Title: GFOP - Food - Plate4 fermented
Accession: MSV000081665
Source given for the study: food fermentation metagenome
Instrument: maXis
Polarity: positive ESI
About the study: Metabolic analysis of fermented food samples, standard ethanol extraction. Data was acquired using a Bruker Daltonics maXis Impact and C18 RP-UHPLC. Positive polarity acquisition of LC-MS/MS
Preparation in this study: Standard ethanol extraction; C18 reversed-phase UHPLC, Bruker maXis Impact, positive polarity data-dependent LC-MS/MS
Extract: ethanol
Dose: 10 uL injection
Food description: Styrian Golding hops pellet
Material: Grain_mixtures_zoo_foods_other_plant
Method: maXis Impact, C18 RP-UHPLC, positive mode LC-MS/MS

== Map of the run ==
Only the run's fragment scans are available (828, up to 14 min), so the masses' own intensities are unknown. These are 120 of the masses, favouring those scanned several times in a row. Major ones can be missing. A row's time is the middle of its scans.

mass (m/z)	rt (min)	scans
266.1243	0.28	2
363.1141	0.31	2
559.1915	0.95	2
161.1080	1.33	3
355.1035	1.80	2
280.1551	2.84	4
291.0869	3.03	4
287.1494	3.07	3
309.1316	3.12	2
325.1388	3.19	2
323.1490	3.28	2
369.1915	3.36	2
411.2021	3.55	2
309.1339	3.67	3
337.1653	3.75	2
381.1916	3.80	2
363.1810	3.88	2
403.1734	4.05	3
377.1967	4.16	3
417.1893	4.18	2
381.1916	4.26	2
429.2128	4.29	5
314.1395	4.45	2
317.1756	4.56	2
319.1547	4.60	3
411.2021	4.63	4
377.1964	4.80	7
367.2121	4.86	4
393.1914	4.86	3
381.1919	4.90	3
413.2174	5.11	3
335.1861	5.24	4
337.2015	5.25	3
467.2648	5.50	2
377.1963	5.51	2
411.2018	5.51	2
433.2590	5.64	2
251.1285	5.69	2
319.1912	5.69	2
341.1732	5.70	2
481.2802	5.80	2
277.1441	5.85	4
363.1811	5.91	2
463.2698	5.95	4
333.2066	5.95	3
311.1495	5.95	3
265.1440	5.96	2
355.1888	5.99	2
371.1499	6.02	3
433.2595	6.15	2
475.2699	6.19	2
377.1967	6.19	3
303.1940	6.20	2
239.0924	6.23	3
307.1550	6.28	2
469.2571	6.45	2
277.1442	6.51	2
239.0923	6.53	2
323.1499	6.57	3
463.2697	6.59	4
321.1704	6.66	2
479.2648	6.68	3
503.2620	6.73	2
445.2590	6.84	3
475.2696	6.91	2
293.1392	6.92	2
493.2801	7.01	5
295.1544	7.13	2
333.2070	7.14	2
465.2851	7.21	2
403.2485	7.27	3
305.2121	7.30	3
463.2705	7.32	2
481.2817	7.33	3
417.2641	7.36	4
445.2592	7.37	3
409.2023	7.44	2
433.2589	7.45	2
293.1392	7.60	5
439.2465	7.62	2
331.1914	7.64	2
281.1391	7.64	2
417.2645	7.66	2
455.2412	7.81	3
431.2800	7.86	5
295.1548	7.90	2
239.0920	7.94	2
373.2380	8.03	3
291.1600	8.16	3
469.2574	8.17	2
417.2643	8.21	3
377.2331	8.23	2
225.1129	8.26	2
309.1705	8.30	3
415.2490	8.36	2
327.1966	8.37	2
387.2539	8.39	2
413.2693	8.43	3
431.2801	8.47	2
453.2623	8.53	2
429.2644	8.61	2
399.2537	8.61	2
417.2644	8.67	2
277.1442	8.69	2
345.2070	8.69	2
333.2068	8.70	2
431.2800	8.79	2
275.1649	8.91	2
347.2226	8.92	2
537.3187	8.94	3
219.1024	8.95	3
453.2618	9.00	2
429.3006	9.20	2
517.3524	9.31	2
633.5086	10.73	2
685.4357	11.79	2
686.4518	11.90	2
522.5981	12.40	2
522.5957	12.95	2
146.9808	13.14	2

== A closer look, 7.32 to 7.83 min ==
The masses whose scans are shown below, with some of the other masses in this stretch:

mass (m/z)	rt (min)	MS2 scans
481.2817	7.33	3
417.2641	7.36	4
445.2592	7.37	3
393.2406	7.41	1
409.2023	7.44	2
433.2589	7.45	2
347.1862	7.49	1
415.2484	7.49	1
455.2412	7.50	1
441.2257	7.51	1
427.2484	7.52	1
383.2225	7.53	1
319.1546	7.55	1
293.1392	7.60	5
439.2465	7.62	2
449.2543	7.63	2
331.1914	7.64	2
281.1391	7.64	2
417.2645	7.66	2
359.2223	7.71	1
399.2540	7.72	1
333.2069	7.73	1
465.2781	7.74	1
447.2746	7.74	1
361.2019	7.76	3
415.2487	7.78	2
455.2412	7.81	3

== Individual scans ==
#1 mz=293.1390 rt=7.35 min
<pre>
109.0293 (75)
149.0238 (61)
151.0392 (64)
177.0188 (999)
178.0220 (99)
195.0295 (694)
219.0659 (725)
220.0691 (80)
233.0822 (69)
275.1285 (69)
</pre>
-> Composition C16H21O5+; not identified further. Estimated probability 1.00.
Annotated peaks:
  109.0293: C6H5O2+ (loss of C10H16O3)
  149.0238: C8H5O3+ (loss of C8H16O2)
  151.0392: C8H7O3+ (loss of C8H14O2)
  177.0188: C9H5O4+ (loss of C7H16O)
  195.0295: C9H7O5+ (loss of C7H14)
  219.0659: C12H11O4+ (loss of C4H10O)
  233.0822: C13H13O4+ (loss of C3H8O)
  275.1285: C16H19O4+ (loss of H2O)

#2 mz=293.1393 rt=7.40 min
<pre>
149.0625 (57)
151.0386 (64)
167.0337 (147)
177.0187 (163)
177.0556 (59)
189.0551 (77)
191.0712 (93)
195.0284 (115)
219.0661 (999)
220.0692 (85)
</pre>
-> C16H21O5+; most likely C16H20O5 as [M+H]+. No structure assigned. Estimated probability 0.80.
Annotated peaks:
  177.0187: C9H5O4+ (loss of C7H16O)
  177.0556: C10H9O3+ (loss of C6H12O2)
  189.0551: C11H9O3+ (loss of C5H12O2)
  191.0712: C11H11O3+ (loss of C5H10O2)
  219.0661: C12H11O4+ (loss of C4H10O)

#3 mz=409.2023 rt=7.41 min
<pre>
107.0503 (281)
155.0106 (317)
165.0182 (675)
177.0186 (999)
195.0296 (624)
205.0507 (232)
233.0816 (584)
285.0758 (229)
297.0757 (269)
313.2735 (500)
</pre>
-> Tentatively 6,8-Diprenylnaringenin, CC(C)=CCc1c(O)c(CC=C(C)C)c2c(c1O)C(=O)CC(c1ccc(O)cc1)O2 or a related isomer (C25H28O5, [M+H]+). Estimated probability 0.57.
Annotated peaks:
  107.0503: C7H7O+
  165.0182: C8H5O4+
  177.0186: C9H5O4+
  195.0296: C9H7O5+
  205.0507: C11H9O4+
  233.0816: C13H13O4+ (loss of C12H16O)
  285.0758: C16H13O5+ (loss of C9H16)
  297.0757: C17H13O5+ (loss of C8H16)
Ranked candidates for C25H28O5 [M+H]+:
  6,8-Diprenylnaringenin, CC(C)=CCc1c(O)c(CC=C(C)C)c2c(c1O)C(=O)CC(c1ccc(O)cc1)O2 41%
  CC(C)=CCc1c(O)c(CC=C(C)C)c2c(c1O)C(=O)C(c1ccc(O)cc1)CO2 7%
  something else 52%

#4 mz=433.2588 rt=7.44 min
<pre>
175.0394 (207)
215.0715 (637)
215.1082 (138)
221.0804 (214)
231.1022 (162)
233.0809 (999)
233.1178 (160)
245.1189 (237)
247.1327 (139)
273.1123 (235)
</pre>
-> C25H37O6+; most likely C25H36O6 as [M+H]+. No structure assigned. Estimated probability 0.76.
Annotated peaks:
  175.0394: C10H7O3+
  215.0715: C13H11O3+
  215.1082: C14H15O2+
  231.1022: C14H15O3+
  233.0809: C13H13O4+
  233.1178: C14H17O3+
  245.1189: C15H17O3+ (loss of C10H20O3)
  273.1123: C16H17O4+ (loss of C9H20O2)

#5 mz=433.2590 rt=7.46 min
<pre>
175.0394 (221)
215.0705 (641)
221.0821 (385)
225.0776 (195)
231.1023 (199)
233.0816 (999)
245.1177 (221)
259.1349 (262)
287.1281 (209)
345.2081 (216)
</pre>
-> C25H37O6+; most likely C25H36O6 as [M+H]+. No structure assigned. Estimated probability 0.75.
Annotated peaks:
  175.0394: C10H7O3+
  215.0705: C13H11O3+
  221.0821: C12H13O4+
  225.0776: C11H13O5+
  231.1023: C14H15O3+
  233.0816: C13H13O4+
  245.1177: C15H17O3+ (loss of C10H20O3)
  259.1349: C16H19O3+ (loss of C9H18O3)
  287.1281: C17H19O4+ (loss of C8H18O2)
  345.2081: C21H29O4+ (loss of C4H8O2)

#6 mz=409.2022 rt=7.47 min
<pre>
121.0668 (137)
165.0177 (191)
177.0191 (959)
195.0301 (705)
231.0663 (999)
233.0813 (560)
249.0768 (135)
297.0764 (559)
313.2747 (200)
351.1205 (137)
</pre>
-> Likely 6,8-Diprenylnaringenin, CC(C)=CCc1c(O)c(CC=C(C)C)c2c(c1O)C(=O)CC(c1ccc(O)cc1)O2 or a close isomer (C25H28O5, [M+H]+). Estimated probability 0.90.
Annotated peaks:
  177.0191: C9H5O4+
  195.0301: C9H7O5+
  231.0663: C13H11O4+ (loss of C12H18O)
  233.0813: C13H13O4+ (loss of C12H16O)
  249.0768: C13H13O5+ (loss of C12H16)
  297.0764: C17H13O5+ (loss of C8H16)
Ranked candidates for C25H28O5 [M+H]+:
  6,8-Diprenylnaringenin, CC(C)=CCc1c(O)c(CC=C(C)C)c2c(c1O)C(=O)CC(c1ccc(O)cc1)O2 34%
  CC(C)=CCc1c(O)c(CC=C(C)C)c2c(c1O)C(=O)C(c1ccc(O)cc1)CO2 4%
  CC(C)=CCc1c(O)c(CC=C(C)C)c2c(c1O)C(=O)CC(c1ccccc1O)O2 (in silico) 4%
  something else 58%

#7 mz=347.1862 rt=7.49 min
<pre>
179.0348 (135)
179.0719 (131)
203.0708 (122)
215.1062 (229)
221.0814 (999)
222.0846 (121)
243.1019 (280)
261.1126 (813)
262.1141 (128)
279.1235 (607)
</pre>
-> C20H27O5+; most likely C20H26O5 as [M+H]+. No structure assigned. Estimated probability 0.73.
Annotated peaks:
  179.0348: C9H7O4+ (loss of C11H20O)
  179.0719: C10H11O3+ (loss of C10H16O2)
  203.0708: C12H11O3+ (loss of C8H16O2)
  221.0814: C12H13O4+ (loss of C8H14O)
  243.1019: C15H15O3+ (loss of C5H12O2)
  261.1126: C15H17O4+ (loss of C5H10O)
  279.1235: C15H19O5+ (loss of C5H8)

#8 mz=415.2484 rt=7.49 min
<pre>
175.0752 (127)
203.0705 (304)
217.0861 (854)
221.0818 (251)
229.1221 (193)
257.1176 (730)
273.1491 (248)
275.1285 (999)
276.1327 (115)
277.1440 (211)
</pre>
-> Best ion formula, uncertain: C25H35O5+. Estimated probability 0.84.
Annotated peaks:
  175.0752: C11H11O2+
  203.0705: C12H11O3+
  217.0861: C13H13O3+ (loss of C12H22O2)
  221.0818: C12H13O4+ (loss of C13H22O)
  257.1176: C16H17O3+ (loss of C9H18O2)
  273.1491: C17H21O3+ (loss of C8H14O2)
  275.1285: C16H19O4+ (loss of C9H16O)
  277.1440: C16H21O4+ (loss of C9H14O)

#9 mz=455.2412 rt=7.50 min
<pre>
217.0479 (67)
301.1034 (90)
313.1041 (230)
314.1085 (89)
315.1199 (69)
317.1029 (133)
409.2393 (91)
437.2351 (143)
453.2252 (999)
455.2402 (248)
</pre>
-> Elutes with scan 4, and the two masses fit one molecule, C25H36O6, as [M+H]+ there and [M+Na]+ here. That would make the ion C25H36NaO6+.

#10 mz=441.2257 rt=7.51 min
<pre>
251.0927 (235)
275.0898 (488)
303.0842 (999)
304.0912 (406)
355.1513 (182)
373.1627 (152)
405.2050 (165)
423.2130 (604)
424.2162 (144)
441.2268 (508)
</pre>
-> Best ion formula, uncertain: C24H34NaO6+. Estimated probability 0.63.
Annotated peaks:
  251.0927: C13H15O5+ (loss of C11H19NaO)
  275.0898: C13H16NaO5+ (loss of C11H18O)
  303.0842: C14H16NaO6+ (loss of C10H18)
  373.1627: C19H26NaO6+ (loss of C5H8)
  441.2268: C24H34NaO6+ (precursor)

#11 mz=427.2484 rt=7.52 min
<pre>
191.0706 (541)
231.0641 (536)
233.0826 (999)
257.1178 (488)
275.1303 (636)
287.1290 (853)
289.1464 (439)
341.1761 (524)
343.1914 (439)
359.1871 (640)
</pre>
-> Best ion formula, uncertain: C26H35O5+. Estimated probability 0.79.
Annotated peaks:
  191.0706: C11H11O3+
  233.0826: C13H13O4+ (loss of C13H22O)
  257.1178: C16H17O3+ (loss of C10H18O2)
  275.1303: C16H19O4+ (loss of C10H16O)
  287.1290: C17H19O4+ (loss of C9H16O)
  289.1464: C17H21O4+ (loss of C9H14O)
  341.1761: C21H25O4+ (loss of C5H10O)
  343.1914: C21H27O4+ (loss of C5H8O)
  359.1871: C21H27O5+ (loss of C5H8)

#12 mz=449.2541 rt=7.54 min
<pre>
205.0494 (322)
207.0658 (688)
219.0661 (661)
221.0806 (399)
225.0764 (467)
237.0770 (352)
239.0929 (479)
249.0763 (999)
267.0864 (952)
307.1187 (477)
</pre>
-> C25H37O7+; most likely C25H36O7 as [M+H]+. No structure assigned. Estimated probability 0.70.
Annotated peaks:
  207.0658: C11H11O4+
  219.0661: C12H11O4+
  225.0764: C11H13O5+
  237.0770: C12H13O5+
  239.0929: C12H15O5+
  249.0763: C13H13O5+
  267.0864: C13H15O6+ (loss of C12H22O)
  307.1187: C16H19O6+ (loss of C9H18O)
Ranked candidates for C25H36O7 [M+H]+:
  Verruculide B3, CC(=CCc1c(O)cc(O)c2c1CC(C)OC2=O)CCC(O)C1(C)CCC(C(C)(C)O)O1 15%
  something else 85%

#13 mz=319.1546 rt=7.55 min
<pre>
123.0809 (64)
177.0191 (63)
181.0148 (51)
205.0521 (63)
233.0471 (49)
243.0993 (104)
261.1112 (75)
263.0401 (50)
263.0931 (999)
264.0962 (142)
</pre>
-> Best ion formula, uncertain: C18H23O5+. Estimated probability 0.81.
Annotated peaks:
  123.0809: C8H11O+ (loss of C10H12O4)
  177.0191: C9H5O4+ (loss of C9H18O)
  181.0148: C8H5O5+ (loss of C10H18)
  263.0931: C14H15O5+ (loss of C4H8)

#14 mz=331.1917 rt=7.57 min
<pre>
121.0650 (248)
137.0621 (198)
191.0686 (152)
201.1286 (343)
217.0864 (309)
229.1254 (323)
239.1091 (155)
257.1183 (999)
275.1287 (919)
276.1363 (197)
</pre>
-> Composition C20H27O4+; not identified further. Estimated probability 0.99.
Annotated peaks:
  121.0650: C8H9O+
  201.1286: C14H17O+ (loss of C6H10O3)
  217.0864: C13H13O3+ (loss of C7H14O)
  257.1183: C16H17O3+ (loss of C4H10O)
  275.1287: C16H19O4+ (loss of C4H8)
  276.1363: C16H20O4+•

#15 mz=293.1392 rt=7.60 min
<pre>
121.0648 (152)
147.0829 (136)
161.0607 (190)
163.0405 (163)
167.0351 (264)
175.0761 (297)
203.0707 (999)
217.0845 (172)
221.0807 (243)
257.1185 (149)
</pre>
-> Composition C16H21O5+; not identified further. Possibly formed in the source. Estimated probability 1.00.
Annotated peaks:
  121.0648: C8H9O+ (loss of C8H12O4)
  161.0607: C10H9O2+ (loss of C6H12O3)
  163.0405: C9H7O3+ (loss of C7H14O2)
  167.0351: C8H7O4+ (loss of C8H14O)
  175.0761: C11H11O2+ (loss of C5H10O3)
  203.0707: C12H11O3+ (loss of C4H10O2)
  257.1185: C16H17O3+ (loss of 2 H2O)

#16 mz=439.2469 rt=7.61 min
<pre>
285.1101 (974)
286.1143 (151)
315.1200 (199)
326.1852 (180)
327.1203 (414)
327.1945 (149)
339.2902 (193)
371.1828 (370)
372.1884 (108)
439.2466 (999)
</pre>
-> C25H36NaO5+; most likely C25H36O5 as [M+Na]+. No structure assigned. Another ion of the same compound would help confirm this. Estimated probability 0.87.
Annotated peaks:
  285.1101: C15H18NaO4+ (loss of C10H18O)
  326.1852: C19H27NaO3+•
  327.1203: C17H20NaO5+ (loss of C8H16)
  327.1945: C19H28NaO3+ (loss of C6H8O2)
  371.1828: C20H28NaO5+ (loss of C5H8)
  439.2466: C25H36NaO5+ (precursor)

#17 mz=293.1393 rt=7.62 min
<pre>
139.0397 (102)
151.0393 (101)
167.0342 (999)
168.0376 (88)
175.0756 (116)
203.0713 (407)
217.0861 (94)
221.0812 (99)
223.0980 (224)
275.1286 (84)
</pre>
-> Composition C16H21O5+; not identified further. Estimated probability 1.00.
Annotated peaks:
  139.0397: C7H7O3+ (loss of C9H14O2)
  151.0393: C8H7O3+ (loss of C8H14O2)
  167.0342: C8H7O4+ (loss of C8H14O)
  175.0756: C11H11O2+ (loss of C5H10O3)
  203.0713: C12H11O3+ (loss of C4H10O2)
  217.0861: C13H13O3+ (loss of C3H8O2)
  221.0812: C12H13O4+ (loss of C4H8O)
  223.0980: C12H15O4+ (loss of C4H6O)
  275.1286: C16H19O4+ (loss of H2O)

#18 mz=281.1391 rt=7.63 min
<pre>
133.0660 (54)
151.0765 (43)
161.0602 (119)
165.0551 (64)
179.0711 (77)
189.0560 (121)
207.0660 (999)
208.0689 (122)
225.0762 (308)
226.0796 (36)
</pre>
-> C15H21O5+; most likely C15H20O5 as [M+H]+. No structure assigned. Estimated probability 0.97.
Annotated peaks:
  133.0660: C9H9O+ (loss of C6H12O4)
  151.0765: C9H11O2+ (loss of C6H10O3)
  161.0602: C10H9O2+ (loss of C5H12O3)
  165.0551: C9H9O3+ (loss of C6H12O2)
  179.0711: C10H11O3+ (loss of C5H10O2)
  207.0660: C11H11O4+ (loss of C4H10O)
  225.0762: C11H13O5+ (loss of C4H8)

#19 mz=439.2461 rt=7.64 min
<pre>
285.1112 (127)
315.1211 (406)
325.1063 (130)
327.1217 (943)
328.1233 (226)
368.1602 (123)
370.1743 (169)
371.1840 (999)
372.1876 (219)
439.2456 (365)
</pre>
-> C25H36NaO5+; most likely C25H36O5 as [M+Na]+. No structure assigned. Another ion of the same compound would help confirm this. Estimated probability 0.90.
Annotated peaks:
  285.1112: C15H18NaO4+ (loss of C10H18O)
  315.1211: C16H20NaO5+ (loss of C9H16)
  325.1063: C17H18NaO5+ (loss of C8H18)
  327.1217: C17H20NaO5+ (loss of C8H16)
  368.1602: C20H25NaO5+•
  371.1840: C20H28NaO5+ (loss of C5H8)
  439.2456: C25H36NaO5+ (precursor)

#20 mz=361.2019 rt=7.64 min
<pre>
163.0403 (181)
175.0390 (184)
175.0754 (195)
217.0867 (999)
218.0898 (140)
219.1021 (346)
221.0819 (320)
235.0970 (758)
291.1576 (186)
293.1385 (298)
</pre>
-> C21H29O5+; most likely C21H28O5 as [M+H]+. No structure assigned. Estimated probability 0.72.
Annotated peaks:
  163.0403: C9H7O3+ (loss of C12H22O2)
  175.0390: C10H7O3+ (loss of C11H22O2)
  175.0754: C11H11O2+ (loss of C10H18O3)
  217.0867: C13H13O3+ (loss of C8H16O2)
  219.1021: C13H15O3+ (loss of C8H14O2)
  221.0819: C12H13O4+ (loss of C9H16O)
  235.0970: C13H15O4+ (loss of C8H14O)
  293.1385: C16H21O5+ (loss of C5H8)

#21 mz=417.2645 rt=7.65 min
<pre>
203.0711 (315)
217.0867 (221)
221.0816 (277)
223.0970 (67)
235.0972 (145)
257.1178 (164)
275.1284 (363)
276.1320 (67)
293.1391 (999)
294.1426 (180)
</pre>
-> Comes out with scan 16, and the two masses fit one molecule, C25H36O5, as [M+Na]+ there and [M+H]+ here. Tentatively Colupox a, CC(C)=CCC1(CC=C(C)C)C(=O)C(C(=O)C(C)C)=C2OC(C(C)(C)O)CC2=C1O or a related isomer (C25H36O5, [M+H]+). Estimated probability 0.51.
Annotated peaks:
  203.0711: C12H11O3+
  217.0867: C13H13O3+
  221.0816: C12H13O4+ (loss of C13H24O)
  223.0970: C12H15O4+ (loss of C13H22O)
  235.0972: C13H15O4+ (loss of C12H22O)
  257.1178: C16H17O3+ (loss of C9H20O2)
  275.1284: C16H19O4+ (loss of C9H18O)
  293.1391: C16H21O5+ (loss of C9H16)
Ranked candidates for C25H36O5 [M+H]+:
  Colupox a, CC(C)=CCC1(CC=C(C)C)C(=O)C(C(=O)C(C)C)=C2OC(C(C)(C)O)CC2=C1O 33%
  CC(C)=CCC1=C2OC(C(C)(C)O)CC2(CC=C(C)C)C(=O)C(C(=O)C(C)C)=C1O 7%
  Colupox b, CC(C)=CCC12CC(C(C)C)OC1=C(CC1OC1(C)C)C(O)=C(C(=O)C(C)C)C2=O 3%
  something else 57%

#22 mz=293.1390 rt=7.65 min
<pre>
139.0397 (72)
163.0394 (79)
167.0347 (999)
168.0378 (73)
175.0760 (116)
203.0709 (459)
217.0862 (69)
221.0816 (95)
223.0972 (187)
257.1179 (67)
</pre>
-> Composition C16H21O5+; not identified further. Estimated probability 1.00.
Annotated peaks:
  139.0397: C7H7O3+ (loss of C9H14O2)
  163.0394: C9H7O3+ (loss of C7H14O2)
  167.0347: C8H7O4+ (loss of C8H14O)
  175.0760: C11H11O2+ (loss of C5H10O3)
  203.0709: C12H11O3+ (loss of C4H10O2)
  217.0862: C13H13O3+ (loss of C3H8O2)
  221.0816: C12H13O4+ (loss of C4H8O)
  223.0972: C12H15O4+ (loss of C4H6O)
  257.1179: C16H17O3+ (loss of 2 H2O)

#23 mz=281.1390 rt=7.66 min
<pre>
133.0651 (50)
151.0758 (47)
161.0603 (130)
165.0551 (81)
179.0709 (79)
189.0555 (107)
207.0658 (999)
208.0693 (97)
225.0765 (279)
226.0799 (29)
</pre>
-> C15H21O5+; most likely C15H20O5 as [M+H]+. No structure assigned. Estimated probability 0.97.
Annotated peaks:
  133.0651: C9H9O+ (loss of C6H12O4)
  151.0758: C9H11O2+ (loss of C6H10O3)
  161.0603: C10H9O2+ (loss of C5H12O3)
  165.0551: C9H9O3+ (loss of C6H12O2)
  179.0709: C10H11O3+ (loss of C5H10O2)
  207.0658: C11H11O4+ (loss of C4H10O)
  225.0765: C11H13O5+ (loss of C4H8)

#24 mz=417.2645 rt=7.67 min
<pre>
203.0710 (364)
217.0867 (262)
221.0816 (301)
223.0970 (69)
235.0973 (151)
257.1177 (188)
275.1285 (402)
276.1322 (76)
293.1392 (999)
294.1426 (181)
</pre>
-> Elutes with scan 16, and the two masses fit one molecule, C25H36O5, as [M+Na]+ there and [M+H]+ here. Tentatively Colupox a, CC(C)=CCC1(CC=C(C)C)C(=O)C(C(=O)C(C)C)=C2OC(C(C)(C)O)CC2=C1O or a related isomer (C25H36O5, [M+H]+). Estimated probability 0.51.
Annotated peaks:
  203.0710: C12H11O3+
  217.0867: C13H13O3+
  221.0816: C12H13O4+ (loss of C13H24O)
  223.0970: C12H15O4+ (loss of C13H22O)
  235.0973: C13H15O4+ (loss of C12H22O)
  257.1177: C16H17O3+ (loss of C9H20O2)
  275.1285: C16H19O4+ (loss of C9H18O)
  293.1392: C16H21O5+ (loss of C9H16)
Ranked candidates for C25H36O5 [M+H]+:
  Colupox a, CC(C)=CCC1(CC=C(C)C)C(=O)C(C(=O)C(C)C)=C2OC(C(C)(C)O)CC2=C1O 33%
  CC(C)=CCC1=C2OC(C(C)(C)O)CC2(CC=C(C)C)C(=O)C(C(=O)C(C)C)=C1O 7%
  Colupox b, CC(C)=CCC12CC(C(C)C)OC1=C(CC1OC1(C)C)C(O)=C(C(=O)C(C)C)C2=O 3%
  something else 57%

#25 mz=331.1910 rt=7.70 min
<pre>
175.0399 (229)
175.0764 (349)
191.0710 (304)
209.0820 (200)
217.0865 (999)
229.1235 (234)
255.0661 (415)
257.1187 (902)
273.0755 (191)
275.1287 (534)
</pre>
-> C20H27O4+; most likely C20H26O4 as [M+H]+. No structure assigned. Estimated probability 0.92.
Annotated peaks:
  175.0399: C10H7O3+ (loss of C10H20O)
  175.0764: C11H11O2+ (loss of C9H16O2)
  191.0710: C11H11O3+ (loss of C9H16O)
  209.0820: C11H13O4+ (loss of C9H14)
  217.0865: C13H13O3+ (loss of C7H14O)
  229.1235: C15H17O2+ (loss of C5H10O2)
  257.1187: C16H17O3+ (loss of C4H10O)
  275.1287: C16H19O4+ (loss of C4H8)

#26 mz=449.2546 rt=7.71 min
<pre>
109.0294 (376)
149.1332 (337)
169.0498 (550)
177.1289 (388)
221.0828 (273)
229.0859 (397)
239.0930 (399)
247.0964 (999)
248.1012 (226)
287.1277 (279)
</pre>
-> Best ion formula, uncertain: C25H37O7+. Estimated probability 0.87.
Annotated peaks:
  109.0294: C6H5O2+
  149.1332: C11H17+
  169.0498: C8H9O4+
  177.1289: C12H17O+
  221.0828: C12H13O4+
  229.0859: C14H13O3+
  239.0930: C12H15O5+
  287.1277: C17H19O4+ (loss of C8H18O3)

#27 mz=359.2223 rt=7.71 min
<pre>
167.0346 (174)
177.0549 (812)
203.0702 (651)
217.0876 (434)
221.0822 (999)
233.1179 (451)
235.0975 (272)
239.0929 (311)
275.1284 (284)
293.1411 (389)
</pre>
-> C22H31O4+; most likely C22H30O4 as [M+H]+. No structure assigned. Estimated probability 0.83.
Annotated peaks:
  167.0346: C8H7O4+ (loss of C14H24)
  177.0549: C10H9O3+ (loss of C12H22O)
  203.0702: C12H11O3+ (loss of C10H20O)
  217.0876: C13H13O3+ (loss of C9H18O)
  221.0822: C12H13O4+ (loss of C10H18)
  233.1179: C14H17O3+ (loss of C8H14O)
  235.0975: C13H15O4+ (loss of C9H16)
  275.1284: C16H19O4+ (loss of C6H12)

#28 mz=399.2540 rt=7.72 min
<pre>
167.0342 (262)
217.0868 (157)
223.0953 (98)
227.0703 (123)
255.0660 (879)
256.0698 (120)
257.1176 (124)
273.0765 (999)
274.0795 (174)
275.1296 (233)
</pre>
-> Best ion formula, uncertain: C25H35O4+. Much of the strong signal is not assigned to this ion.

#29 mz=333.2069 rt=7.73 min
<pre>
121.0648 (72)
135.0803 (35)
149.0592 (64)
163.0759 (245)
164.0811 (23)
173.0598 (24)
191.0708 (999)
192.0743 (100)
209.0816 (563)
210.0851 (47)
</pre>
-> C20H29O4+; most likely C20H28O4 as [M+H]+. No structure assigned. Estimated probability 0.98.
Annotated peaks:
  121.0648: C8H9O+
  163.0759: C10H11O2+ (loss of C10H18O2)
  191.0708: C11H11O3+ (loss of C9H18O)
  209.0816: C11H13O4+ (loss of C9H16)
Ranked candidates for C20H28O4 [M+H]+:
  CC(C)=CCC1Cc2c(cc(O)c(C(=O)C(C)C)c2O)OC1(C)C 18%
  CCCc1cc(O)c(CC=C(C)CCC=C(C)C)c(O)c1C(=O)O 4%
  CC(C)=CCCC(C)=CCc1c(O)cc(O)c(C(=O)C(C)C)c1O 3%
  something else 75%

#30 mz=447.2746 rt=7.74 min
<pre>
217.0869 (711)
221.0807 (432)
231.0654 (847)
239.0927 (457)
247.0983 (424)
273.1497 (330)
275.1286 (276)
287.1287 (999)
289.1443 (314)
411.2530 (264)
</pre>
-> Best ion formula, uncertain: C26H39O6+. Estimated probability 0.89.
Annotated peaks:
  217.0869: C13H13O3+
  231.0654: C13H11O4+
  239.0927: C12H15O5+
  247.0983: C14H15O4+
  273.1497: C17H21O3+ (loss of C9H18O3)
  275.1286: C16H19O4+ (loss of C10H20O2)
  287.1287: C17H19O4+ (loss of C9H20O2)
  289.1443: C17H21O4+ (loss of C9H18O2)
  411.2530: C26H35O4+ (loss of 2 H2O)

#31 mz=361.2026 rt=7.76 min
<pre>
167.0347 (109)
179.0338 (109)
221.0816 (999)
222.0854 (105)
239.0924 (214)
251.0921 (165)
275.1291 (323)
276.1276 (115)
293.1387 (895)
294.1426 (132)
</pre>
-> Best ion formula, uncertain: C21H29O5+. Estimated probability 0.80.
Annotated peaks:
  167.0347: C8H7O4+ (loss of C13H22O)
  221.0816: C12H13O4+ (loss of C9H16O)
  239.0924: C12H15O5+ (loss of C9H14)
  251.0921: C13H15O5+ (loss of C8H14)
  275.1291: C16H19O4+ (loss of C5H10O)
  293.1387: C16H21O5+ (loss of C5H8)

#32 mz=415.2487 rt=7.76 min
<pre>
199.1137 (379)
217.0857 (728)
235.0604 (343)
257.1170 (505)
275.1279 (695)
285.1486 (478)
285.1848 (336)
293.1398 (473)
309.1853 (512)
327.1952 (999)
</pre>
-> Composition C25H35O5+; not identified further. Estimated probability 0.98.
Annotated peaks:
  199.1137: C14H15O+
  235.0604: C12H11O5+ (loss of C13H24)
  275.1279: C16H19O4+ (loss of C9H16O)
  285.1486: C18H21O3+ (loss of C7H14O2)
  293.1398: C16H21O5+ (loss of C9H14)
  309.1853: C21H25O2+ (loss of C4H10O3)
Ranked candidates:
  hydrocortisone butyrate, CCCC(=O)OC1(C(=O)CO)CCC2C3CCC4=CC(=O)CCC4(C)C3C(O)CC21C as [M+H-H2O]+ 25%
  CCCC(=O)OC1CC2C3CCC4=CC(=O)CCC4(C)C3=CCC2(C)C1C(=O)CO as [M+H]+ 3%
  something else 72%

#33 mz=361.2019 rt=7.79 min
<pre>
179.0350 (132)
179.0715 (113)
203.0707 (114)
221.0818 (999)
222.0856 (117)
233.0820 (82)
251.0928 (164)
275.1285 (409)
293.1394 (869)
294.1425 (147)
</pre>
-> Best ion formula, uncertain: C21H29O5+. Estimated probability 0.80.
Annotated peaks:
  179.0350: C9H7O4+ (loss of C12H22O)
  179.0715: C10H11O3+ (loss of C11H18O2)
  203.0707: C12H11O3+ (loss of C9H18O2)
  221.0818: C12H13O4+ (loss of C9H16O)
  233.0820: C13H13O4+ (loss of C8H16O)
  251.0928: C13H15O5+ (loss of C8H14)
  275.1285: C16H19O4+ (loss of C5H10O)
  293.1394: C16H21O5+ (loss of C5H8)

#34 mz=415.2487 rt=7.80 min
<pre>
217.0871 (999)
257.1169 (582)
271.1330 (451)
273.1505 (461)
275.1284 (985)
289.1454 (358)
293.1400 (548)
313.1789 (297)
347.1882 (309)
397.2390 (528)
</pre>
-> Composition C25H35O5+; not identified further. Estimated probability 0.98.
Annotated peaks:
  217.0871: C13H13O3+ (loss of C12H22O2)
  271.1330: C17H19O3+ (loss of C8H16O2)
  273.1505: C17H21O3+ (loss of C8H14O2)
  275.1284: C16H19O4+ (loss of C9H16O)
  289.1454: C17H21O4+ (loss of C8H14O)
  293.1400: C16H21O5+ (loss of C9H14)
  347.1882: C20H27O5+ (loss of C5H8)
  397.2390: C25H33O4+ (loss of H2O)

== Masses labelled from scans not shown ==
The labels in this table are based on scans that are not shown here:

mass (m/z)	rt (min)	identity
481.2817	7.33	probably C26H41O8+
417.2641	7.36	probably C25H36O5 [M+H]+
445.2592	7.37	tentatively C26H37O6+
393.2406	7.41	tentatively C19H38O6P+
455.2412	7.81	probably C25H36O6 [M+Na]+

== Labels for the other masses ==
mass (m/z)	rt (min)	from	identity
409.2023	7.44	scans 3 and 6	likely 6,8-Diprenylnaringenin or an isomer, C25H28O5 [M+H]+
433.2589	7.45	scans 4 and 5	probably C25H36O6 [M+H]+
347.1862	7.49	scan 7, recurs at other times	probably C20H26O5 [M+H]+ (perhaps background, or a peak's tail)
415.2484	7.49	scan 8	tentatively C25H35O5+
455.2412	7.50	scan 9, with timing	probably [M+Na]+ of the molecule that gives 433.2589 (C25H36O6)
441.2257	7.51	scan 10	tentatively C24H34NaO6+
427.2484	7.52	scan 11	tentatively C26H35O5+
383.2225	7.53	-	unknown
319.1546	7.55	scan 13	tentatively C18H23O5+
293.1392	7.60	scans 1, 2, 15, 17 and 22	probably C16H20O5 [M+H]+
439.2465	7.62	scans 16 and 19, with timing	probably [M+Na]+ of the molecule that gives 417.2645 (tentatively Colupox a or an isomer)
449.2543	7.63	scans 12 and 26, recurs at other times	probably C25H36O7 [M+H]+ (perhaps background, or a peak's tail)
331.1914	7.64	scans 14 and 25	probably C20H26O4 [M+H]+
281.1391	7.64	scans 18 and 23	probably C15H20O5 [M+H]+
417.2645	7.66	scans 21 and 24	tentatively Colupox a or an isomer, C25H36O5 [M+H]+
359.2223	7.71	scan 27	probably C22H30O4 [M+H]+
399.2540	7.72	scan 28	tentatively C25H35O4+ (the spectrum may be mixed)
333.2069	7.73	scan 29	probably C20H28O4 [M+H]+
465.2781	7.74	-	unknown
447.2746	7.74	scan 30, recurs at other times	tentatively C26H39O6+ (perhaps background, or a peak's tail)
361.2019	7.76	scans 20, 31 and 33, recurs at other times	probably C21H28O5 [M+H]+ (perhaps background, or a peak's tail)
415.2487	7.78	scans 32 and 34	C25H35O5+

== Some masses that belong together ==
- At 7.45 min, 2 masses probably come from one molecule, C25H36O6: 433.2589 [M+H]+ and 455.2412 [M+Na]+.
- At 7.66 min, 2 masses probably come from one molecule, tentatively Colupox a or an isomer (C25H36O5): 417.2645 [M+H]+ and 439.2465 [M+Na]+.